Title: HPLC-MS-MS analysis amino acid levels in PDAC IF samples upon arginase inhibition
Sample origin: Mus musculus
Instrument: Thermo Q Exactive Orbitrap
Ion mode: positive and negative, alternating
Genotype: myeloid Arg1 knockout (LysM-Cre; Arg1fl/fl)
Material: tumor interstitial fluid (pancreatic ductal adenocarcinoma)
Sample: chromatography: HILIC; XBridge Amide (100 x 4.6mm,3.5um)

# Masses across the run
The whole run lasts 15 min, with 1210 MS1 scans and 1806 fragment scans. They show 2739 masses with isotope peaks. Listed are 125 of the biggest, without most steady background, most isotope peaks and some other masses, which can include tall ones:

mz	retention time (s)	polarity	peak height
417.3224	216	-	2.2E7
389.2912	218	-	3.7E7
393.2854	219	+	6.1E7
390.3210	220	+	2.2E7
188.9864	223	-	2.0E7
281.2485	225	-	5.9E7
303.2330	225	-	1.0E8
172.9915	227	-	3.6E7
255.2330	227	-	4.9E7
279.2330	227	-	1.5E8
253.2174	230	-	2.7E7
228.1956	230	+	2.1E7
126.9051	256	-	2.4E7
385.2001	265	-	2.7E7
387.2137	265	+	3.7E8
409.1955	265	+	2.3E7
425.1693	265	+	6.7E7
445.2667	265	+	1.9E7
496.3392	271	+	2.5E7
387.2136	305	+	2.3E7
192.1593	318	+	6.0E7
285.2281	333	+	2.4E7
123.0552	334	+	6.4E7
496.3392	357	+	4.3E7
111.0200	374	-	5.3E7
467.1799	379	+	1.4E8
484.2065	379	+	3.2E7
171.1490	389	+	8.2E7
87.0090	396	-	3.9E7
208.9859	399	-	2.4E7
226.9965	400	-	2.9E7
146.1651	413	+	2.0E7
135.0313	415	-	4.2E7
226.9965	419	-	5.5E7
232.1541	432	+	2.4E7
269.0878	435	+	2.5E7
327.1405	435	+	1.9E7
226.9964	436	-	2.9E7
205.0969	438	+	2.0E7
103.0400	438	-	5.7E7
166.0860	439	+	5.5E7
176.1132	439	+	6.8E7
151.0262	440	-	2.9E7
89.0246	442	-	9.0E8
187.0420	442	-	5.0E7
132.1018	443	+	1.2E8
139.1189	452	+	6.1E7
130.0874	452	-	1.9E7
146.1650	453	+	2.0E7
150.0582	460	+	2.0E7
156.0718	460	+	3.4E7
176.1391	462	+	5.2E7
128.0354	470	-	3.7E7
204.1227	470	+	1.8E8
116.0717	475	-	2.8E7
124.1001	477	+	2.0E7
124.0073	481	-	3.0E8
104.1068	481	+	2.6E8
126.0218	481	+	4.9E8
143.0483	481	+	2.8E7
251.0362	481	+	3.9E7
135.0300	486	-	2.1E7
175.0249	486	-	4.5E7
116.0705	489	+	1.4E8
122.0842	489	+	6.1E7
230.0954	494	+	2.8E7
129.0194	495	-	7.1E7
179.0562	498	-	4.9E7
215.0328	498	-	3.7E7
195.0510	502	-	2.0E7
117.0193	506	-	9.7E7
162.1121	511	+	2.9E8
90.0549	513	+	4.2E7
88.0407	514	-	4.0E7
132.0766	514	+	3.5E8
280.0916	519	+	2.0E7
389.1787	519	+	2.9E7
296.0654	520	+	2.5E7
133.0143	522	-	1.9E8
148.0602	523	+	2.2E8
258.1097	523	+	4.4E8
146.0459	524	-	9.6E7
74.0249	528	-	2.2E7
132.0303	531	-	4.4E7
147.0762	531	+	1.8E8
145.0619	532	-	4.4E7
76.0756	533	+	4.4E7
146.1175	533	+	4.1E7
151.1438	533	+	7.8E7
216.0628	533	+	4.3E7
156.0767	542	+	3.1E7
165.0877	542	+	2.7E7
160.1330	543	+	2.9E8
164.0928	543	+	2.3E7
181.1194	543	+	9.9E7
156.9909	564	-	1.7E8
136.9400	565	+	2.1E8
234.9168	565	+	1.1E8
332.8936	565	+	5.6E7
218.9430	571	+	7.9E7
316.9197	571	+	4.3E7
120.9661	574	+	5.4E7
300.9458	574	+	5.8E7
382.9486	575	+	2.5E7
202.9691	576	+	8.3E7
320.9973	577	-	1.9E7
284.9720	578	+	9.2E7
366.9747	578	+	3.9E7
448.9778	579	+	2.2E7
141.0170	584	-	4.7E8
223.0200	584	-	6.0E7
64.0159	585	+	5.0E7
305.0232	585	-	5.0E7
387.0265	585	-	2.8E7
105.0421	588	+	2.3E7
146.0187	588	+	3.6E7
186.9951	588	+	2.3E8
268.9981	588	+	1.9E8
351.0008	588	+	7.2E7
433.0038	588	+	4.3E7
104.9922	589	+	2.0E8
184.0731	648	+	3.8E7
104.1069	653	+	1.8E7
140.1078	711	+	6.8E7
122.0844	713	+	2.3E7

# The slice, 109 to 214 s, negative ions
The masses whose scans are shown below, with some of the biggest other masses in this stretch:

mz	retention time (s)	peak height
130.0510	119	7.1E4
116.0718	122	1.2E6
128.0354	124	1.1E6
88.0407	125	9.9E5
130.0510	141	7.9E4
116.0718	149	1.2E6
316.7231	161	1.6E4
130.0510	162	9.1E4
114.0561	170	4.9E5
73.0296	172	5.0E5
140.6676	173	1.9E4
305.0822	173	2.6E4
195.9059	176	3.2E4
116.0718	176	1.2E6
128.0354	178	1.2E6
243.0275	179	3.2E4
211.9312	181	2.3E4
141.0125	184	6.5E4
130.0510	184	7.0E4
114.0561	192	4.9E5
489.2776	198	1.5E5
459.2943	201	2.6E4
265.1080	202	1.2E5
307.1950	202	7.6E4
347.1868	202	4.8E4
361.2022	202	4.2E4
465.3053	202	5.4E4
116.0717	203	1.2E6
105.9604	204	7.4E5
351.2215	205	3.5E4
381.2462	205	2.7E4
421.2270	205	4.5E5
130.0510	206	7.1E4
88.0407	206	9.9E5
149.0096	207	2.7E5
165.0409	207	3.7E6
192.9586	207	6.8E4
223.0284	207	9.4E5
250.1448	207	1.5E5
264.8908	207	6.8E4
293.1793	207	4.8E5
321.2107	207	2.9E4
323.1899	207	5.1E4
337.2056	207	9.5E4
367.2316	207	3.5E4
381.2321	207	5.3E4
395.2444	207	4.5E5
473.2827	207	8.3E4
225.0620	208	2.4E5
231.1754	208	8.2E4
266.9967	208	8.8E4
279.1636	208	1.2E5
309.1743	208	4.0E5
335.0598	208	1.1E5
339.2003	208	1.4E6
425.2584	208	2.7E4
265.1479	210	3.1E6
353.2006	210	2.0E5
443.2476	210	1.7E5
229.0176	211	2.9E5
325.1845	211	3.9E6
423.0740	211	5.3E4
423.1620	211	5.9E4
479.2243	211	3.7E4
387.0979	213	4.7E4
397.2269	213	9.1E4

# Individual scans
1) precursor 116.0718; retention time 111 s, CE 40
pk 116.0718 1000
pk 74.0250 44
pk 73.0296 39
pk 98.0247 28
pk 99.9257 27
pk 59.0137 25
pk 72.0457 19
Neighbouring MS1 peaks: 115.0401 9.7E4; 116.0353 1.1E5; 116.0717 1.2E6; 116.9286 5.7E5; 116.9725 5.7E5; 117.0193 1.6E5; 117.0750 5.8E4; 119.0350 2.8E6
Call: Composition C5H10NO2-; not identified further.
Fragment ions: 59.0137 C2H3O2- loss of C3H7N | 72.0457 C3H6NO- loss of C2H4O | 73.0296 C3H5O2- loss of C2H5N | 74.0250 C2H4NO2- loss of C3H6 | 116.0718 C5H10NO2- precursor

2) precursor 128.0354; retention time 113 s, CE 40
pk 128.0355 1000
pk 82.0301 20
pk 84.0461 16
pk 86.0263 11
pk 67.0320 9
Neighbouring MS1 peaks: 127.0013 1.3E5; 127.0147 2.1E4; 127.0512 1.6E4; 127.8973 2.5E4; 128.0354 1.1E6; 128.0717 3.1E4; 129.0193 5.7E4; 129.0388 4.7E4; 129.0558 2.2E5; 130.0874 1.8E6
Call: Composition C5H6NO3-; not identified further.
Fragment ions: 82.0301 C4H4NO- loss of CH2O2 | 84.0461 C4H6NO- loss of CO2 | 128.0355 C5H6NO3- precursor

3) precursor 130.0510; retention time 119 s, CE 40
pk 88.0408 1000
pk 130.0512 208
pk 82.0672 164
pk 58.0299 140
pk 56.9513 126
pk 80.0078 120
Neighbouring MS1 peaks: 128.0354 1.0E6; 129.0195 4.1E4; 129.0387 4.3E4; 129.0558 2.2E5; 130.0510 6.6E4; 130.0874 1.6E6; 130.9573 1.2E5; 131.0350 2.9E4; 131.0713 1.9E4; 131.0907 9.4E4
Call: Composition C5H8NO3-; not identified further.
Fragment ions: 58.0299 C2H4NO- loss of C3H4O2 | 88.0408 C3H6NO2- loss of C2H2O | 130.0512 C5H8NO3- precursor

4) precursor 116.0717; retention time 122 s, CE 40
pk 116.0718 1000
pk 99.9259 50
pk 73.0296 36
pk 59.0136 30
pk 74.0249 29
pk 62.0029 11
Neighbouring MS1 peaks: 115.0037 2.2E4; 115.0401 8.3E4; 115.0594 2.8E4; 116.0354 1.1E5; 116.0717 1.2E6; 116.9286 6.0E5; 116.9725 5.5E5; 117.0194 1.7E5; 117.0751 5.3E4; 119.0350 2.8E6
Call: Composition C5H10NO2-; not identified further.
Fragment ions: 59.0136 C2H3O2- loss of C3H7N | 73.0296 C3H5O2- loss of C2H5N | 74.0249 C2H4NO2- loss of C3H6 | 116.0718 C5H10NO2- precursor

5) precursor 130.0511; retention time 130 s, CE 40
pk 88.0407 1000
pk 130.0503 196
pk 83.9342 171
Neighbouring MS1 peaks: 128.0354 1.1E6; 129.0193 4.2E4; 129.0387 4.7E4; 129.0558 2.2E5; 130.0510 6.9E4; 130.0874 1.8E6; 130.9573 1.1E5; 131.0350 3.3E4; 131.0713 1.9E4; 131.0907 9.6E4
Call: Composition C5H8NO3-; not identified further. This scan alone may not settle the call. The spectrum may be mixed.
Fragment ions: 88.0407 C3H6NO2- loss of C2H2O | 130.0503 C5H8NO3- precursor

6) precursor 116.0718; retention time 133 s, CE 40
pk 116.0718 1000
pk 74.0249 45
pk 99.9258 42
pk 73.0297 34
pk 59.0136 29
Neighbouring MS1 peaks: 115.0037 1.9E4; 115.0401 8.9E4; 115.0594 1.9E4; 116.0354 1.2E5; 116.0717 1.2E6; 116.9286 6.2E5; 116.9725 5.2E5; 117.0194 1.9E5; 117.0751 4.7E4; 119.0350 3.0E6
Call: Composition C5H10NO2-; not identified further. Class: Carboxylic acids and derivatives.
Fragment ions: 59.0136 C2H3O2- loss of C3H7N | 73.0297 C3H5O2- loss of C2H5N | 74.0249 C2H4NO2- loss of C3H6 | 116.0718 C5H10NO2- precursor

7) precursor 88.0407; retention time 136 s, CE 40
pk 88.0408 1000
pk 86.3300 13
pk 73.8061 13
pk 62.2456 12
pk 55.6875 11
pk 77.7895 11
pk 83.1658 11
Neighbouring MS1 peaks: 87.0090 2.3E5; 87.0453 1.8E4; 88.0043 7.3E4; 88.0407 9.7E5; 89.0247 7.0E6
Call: Ion formula probably C3H6NO2-. May be an in-source fragment.

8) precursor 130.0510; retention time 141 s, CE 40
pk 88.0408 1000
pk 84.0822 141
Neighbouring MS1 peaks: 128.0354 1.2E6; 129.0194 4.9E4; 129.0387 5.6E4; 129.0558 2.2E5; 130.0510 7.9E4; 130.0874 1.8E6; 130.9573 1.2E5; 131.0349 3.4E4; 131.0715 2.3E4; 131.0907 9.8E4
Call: Composition C5H8NO3-; not identified further. Class: Carboxylic acids and derivatives.
Fragment ions: 88.0408 C3H6NO2- loss of C2H2O

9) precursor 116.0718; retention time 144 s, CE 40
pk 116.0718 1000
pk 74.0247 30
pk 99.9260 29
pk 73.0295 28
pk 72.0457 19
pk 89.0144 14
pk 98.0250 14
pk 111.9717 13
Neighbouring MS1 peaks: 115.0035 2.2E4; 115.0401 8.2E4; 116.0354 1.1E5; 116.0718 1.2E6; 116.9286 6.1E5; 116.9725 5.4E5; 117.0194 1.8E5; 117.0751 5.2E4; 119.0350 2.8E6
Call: Composition C5H10NO2-; not identified further.
Fragment ions: 72.0457 C3H6NO- loss of C2H4O | 73.0295 C3H5O2- loss of C2H5N | 74.0247 C2H4NO2- loss of C3H6 | 116.0718 C5H10NO2- precursor

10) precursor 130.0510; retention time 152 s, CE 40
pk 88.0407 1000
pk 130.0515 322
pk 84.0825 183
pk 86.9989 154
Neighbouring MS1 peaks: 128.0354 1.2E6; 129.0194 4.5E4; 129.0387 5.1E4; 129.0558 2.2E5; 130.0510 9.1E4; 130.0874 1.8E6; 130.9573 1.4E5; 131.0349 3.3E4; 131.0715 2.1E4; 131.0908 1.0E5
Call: Composition C5H8NO3-; not identified further.
Fragment ions: 88.0407 C3H6NO2- loss of C2H2O | 130.0515 C5H8NO3- precursor

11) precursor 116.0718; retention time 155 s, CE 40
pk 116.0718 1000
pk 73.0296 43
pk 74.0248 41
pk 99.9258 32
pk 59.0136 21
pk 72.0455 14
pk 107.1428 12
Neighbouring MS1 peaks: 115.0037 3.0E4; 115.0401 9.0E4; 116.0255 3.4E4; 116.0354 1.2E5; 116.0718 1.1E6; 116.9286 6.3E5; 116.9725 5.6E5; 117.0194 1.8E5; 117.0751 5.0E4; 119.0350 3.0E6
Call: Composition C5H10NO2-; not identified further.
Fragment ions: 59.0136 C2H3O2- loss of C3H7N | 72.0455 C3H6NO- loss of C2H4O | 73.0296 C3H5O2- loss of C2H5N | 74.0248 C2H4NO2- loss of C3H6 | 116.0718 C5H10NO2- precursor

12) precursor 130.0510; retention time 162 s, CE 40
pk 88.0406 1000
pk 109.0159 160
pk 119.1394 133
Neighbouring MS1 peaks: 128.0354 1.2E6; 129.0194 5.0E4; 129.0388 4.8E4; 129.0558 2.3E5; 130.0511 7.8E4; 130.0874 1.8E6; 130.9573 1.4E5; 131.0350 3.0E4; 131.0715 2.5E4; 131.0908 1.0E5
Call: Composition C5H8NO3-; not identified further.
Fragment ions: 88.0406 C3H6NO2- loss of C2H2O

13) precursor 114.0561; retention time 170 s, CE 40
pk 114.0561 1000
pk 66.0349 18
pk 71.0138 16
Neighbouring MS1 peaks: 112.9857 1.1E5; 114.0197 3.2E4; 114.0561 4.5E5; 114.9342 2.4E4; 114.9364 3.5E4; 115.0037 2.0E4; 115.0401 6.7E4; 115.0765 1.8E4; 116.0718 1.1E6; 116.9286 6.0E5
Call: Ion C5H8NO2-, likely [M-H]- of C5H9NO2; structure open.
Fragment ions: 66.0349 C4H4N- loss of CH4O2 | 71.0138 C3H3O2- loss of C2H5N | 114.0561 C5H8NO2- precursor
Structure candidates for C5H9NO2 [M-H]-, most likely first: Proline, O=C(O)C1CCCN1: 0.14 | 4-methylazetidine-2-carboxylic acid, CC1CC(C(=O)O)N1: 0.11 | 3-aminocyclobutane-1-carboxylic acid, NC1CC(C(=O)O)C1: 0.08 | 1-methylazetidine-2-carboxylic acid, CN1CCC1C(=O)O: 0.04 | 2-(ethenylamino)propanoic acid, C=CNC(C)C(=O)O: 0.04 | something else: 0.59

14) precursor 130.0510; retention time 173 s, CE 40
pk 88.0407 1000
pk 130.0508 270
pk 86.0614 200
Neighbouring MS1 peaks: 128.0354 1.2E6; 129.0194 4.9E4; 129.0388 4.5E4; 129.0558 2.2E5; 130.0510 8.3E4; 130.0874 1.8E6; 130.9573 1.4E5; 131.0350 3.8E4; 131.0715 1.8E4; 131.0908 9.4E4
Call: Composition C5H8NO3-; not identified further. Class: Carboxylic acids and derivatives.
Fragment ions: 86.0614 C4H8NO- loss of CO2 | 88.0407 C3H6NO2- loss of C2H2O | 130.0508 C5H8NO3- precursor

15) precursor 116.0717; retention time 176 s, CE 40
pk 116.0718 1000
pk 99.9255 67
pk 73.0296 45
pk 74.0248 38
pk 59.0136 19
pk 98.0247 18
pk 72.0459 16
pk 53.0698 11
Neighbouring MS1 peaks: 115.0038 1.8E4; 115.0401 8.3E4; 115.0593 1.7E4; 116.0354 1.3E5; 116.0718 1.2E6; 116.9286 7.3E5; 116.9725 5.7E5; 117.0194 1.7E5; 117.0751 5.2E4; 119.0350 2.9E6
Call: Composition C5H10NO2-; not identified further.
Fragment ions: 59.0136 C2H3O2- loss of C3H7N | 72.0459 C3H6NO- loss of C2H4O | 73.0296 C3H5O2- loss of C2H5N | 74.0248 C2H4NO2- loss of C3H6 | 116.0718 C5H10NO2- precursor

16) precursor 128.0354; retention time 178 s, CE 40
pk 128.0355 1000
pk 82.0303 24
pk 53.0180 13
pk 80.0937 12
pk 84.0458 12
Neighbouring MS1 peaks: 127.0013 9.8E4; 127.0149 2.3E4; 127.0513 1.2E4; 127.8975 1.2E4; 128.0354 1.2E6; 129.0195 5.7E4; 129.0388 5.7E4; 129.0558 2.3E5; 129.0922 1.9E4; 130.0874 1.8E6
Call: Composition C5H6NO3-; not identified further.
Fragment ions: 82.0303 C4H4NO- loss of CH2O2 | 84.0458 C4H6NO- loss of CO2 | 128.0355 C5H6NO3- precursor

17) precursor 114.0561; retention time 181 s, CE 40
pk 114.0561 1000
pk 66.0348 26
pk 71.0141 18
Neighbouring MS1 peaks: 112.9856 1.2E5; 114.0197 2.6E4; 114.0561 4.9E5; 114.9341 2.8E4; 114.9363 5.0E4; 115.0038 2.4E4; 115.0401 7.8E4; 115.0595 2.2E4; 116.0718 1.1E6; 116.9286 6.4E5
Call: Ion C5H8NO2-, likely [M-H]- of C5H9NO2; structure open.
Fragment ions: 66.0348 C4H4N- loss of CH4O2 | 71.0141 C3H3O2- loss of C2H5N | 114.0561 C5H8NO2- precursor
Structure candidates for C5H9NO2 [M-H]-, most likely first: Proline, O=C(O)C1CCCN1: 0.14 | 4-methylazetidine-2-carboxylic acid, CC1CC(C(=O)O)N1: 0.11 | 3-aminocyclobutane-1-carboxylic acid, NC1CC(C(=O)O)C1: 0.08 | 1-methylazetidine-2-carboxylic acid, CN1CCC1C(=O)O: 0.04 | 2-(ethenylamino)propanoic acid, C=CNC(C)C(=O)O: 0.04 | something else: 0.59

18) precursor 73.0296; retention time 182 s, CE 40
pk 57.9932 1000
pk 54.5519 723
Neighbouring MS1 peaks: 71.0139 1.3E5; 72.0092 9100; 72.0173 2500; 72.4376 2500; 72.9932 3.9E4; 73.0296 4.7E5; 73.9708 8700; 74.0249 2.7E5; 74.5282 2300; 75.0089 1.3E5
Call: Composition C3H5O2-; not identified further. May be an in-source fragment. Some main peaks are unassigned, so the spectrum may be mixed.

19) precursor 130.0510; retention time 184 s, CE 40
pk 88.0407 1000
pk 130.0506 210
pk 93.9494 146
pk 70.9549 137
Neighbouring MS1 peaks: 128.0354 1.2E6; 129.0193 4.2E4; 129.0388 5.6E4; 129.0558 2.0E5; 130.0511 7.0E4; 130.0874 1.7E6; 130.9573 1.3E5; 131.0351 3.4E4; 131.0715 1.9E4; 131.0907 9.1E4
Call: Composition C5H8NO3-; not identified further.
Fragment ions: 88.0407 C3H6NO2- loss of C2H2O | 130.0506 C5H8NO3- precursor

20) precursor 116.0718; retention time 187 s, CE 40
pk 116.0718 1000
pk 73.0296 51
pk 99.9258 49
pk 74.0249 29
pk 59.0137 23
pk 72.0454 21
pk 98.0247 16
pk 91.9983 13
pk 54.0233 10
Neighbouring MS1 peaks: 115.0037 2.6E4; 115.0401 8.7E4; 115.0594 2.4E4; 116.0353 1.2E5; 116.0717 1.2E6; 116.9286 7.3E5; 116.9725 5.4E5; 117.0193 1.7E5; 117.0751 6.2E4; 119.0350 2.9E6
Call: Composition C5H10NO2-; not identified further.
Fragment ions: 59.0137 C2H3O2- loss of C3H7N | 72.0454 C3H6NO- loss of C2H4O | 73.0296 C3H5O2- loss of C2H5N | 74.0249 C2H4NO2- loss of C3H6 | 116.0718 C5H10NO2- precursor

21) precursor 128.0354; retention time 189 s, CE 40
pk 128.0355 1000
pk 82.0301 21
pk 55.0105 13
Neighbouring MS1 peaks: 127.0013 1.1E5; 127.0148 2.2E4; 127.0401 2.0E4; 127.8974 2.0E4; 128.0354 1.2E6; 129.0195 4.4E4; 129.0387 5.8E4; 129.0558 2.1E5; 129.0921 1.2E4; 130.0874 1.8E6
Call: Composition C5H6NO3-; not identified further. This scan alone may not settle the call.
Fragment ions: 82.0301 C4H4NO- loss of CH2O2 | 128.0355 C5H6NO3- precursor

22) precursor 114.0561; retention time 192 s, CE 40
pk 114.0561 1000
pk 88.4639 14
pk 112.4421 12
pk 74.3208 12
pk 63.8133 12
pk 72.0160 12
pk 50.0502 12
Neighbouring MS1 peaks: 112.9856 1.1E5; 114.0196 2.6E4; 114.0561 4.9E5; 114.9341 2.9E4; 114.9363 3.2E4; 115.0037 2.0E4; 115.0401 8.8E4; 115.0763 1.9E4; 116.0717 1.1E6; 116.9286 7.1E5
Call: Composition C5H8NO2-; not identified further. This scan alone may not settle the call.

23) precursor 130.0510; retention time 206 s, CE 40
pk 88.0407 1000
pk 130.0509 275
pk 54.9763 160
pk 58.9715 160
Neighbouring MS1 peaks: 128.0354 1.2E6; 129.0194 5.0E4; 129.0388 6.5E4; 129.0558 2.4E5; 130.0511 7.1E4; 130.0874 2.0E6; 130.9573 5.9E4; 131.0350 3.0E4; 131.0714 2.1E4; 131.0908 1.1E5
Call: Composition C5H8NO3-; not identified further.
Fragment ions: 88.0407 C3H6NO2- loss of C2H2O | 130.0509 C5H8NO3- precursor

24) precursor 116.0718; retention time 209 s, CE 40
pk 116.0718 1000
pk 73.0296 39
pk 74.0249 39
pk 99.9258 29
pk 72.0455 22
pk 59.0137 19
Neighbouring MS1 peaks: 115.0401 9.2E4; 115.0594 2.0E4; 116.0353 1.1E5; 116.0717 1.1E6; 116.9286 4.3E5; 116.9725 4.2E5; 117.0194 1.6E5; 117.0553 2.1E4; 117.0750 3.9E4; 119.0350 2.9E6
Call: Composition C5H10NO2-; not identified further.
Fragment ions: 59.0137 C2H3O2- loss of C3H7N | 72.0455 C3H6NO- loss of C2H4O | 73.0296 C3H5O2- loss of C2H5N | 74.0249 C2H4NO2- loss of C3H6 | 116.0718 C5H10NO2- precursor

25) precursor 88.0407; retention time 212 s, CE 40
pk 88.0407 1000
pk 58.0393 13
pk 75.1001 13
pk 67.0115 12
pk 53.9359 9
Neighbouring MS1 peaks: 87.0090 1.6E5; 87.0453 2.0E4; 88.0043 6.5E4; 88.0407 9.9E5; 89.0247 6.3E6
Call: Ion formula probably C3H6NO2-. May be an in-source fragment.

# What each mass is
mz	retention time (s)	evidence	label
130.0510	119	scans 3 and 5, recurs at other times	C5H8NO3- (perhaps background, or a peak's tail)
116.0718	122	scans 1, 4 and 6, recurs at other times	C5H10NO2- (perhaps background, or a peak's tail)
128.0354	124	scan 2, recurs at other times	C5H6NO3- (perhaps background, or a peak's tail)
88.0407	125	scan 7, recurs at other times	tentatively C3H6NO2- (perhaps background, or a peak's tail)
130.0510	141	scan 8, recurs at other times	C5H8NO3- (perhaps background, or a peak's tail)
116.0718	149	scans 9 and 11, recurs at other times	C5H10NO2- (perhaps background, or a peak's tail)
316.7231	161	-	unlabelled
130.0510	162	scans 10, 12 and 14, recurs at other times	C5H8NO3- (perhaps background, or a peak's tail)
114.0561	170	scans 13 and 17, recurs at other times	probably C5H9NO2 [M-H]- (perhaps background, or a peak's tail)
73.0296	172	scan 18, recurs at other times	probably C3H5O2- (the spectrum may be mixed) (perhaps background, or a peak's tail)
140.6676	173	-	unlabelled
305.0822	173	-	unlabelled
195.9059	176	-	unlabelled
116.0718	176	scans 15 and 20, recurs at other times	C5H10NO2- (perhaps background, or a peak's tail)
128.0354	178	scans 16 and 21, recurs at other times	C5H6NO3- (perhaps background, or a peak's tail)
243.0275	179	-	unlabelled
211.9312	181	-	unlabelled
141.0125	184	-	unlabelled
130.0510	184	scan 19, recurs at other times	C5H8NO3- (perhaps background, or a peak's tail)
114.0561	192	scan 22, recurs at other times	probably C5H8NO2- (perhaps background, or a peak's tail)
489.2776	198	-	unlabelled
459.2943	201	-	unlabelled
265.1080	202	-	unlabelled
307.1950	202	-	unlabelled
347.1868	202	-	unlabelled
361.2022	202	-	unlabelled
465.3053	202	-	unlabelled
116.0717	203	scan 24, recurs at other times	C5H10NO2- (perhaps background, or a peak's tail)
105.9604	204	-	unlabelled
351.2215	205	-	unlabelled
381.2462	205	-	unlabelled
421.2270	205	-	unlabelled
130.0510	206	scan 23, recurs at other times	C5H8NO3- (perhaps background, or a peak's tail)
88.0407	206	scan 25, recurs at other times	tentatively C3H6NO2- (perhaps background, or a peak's tail)
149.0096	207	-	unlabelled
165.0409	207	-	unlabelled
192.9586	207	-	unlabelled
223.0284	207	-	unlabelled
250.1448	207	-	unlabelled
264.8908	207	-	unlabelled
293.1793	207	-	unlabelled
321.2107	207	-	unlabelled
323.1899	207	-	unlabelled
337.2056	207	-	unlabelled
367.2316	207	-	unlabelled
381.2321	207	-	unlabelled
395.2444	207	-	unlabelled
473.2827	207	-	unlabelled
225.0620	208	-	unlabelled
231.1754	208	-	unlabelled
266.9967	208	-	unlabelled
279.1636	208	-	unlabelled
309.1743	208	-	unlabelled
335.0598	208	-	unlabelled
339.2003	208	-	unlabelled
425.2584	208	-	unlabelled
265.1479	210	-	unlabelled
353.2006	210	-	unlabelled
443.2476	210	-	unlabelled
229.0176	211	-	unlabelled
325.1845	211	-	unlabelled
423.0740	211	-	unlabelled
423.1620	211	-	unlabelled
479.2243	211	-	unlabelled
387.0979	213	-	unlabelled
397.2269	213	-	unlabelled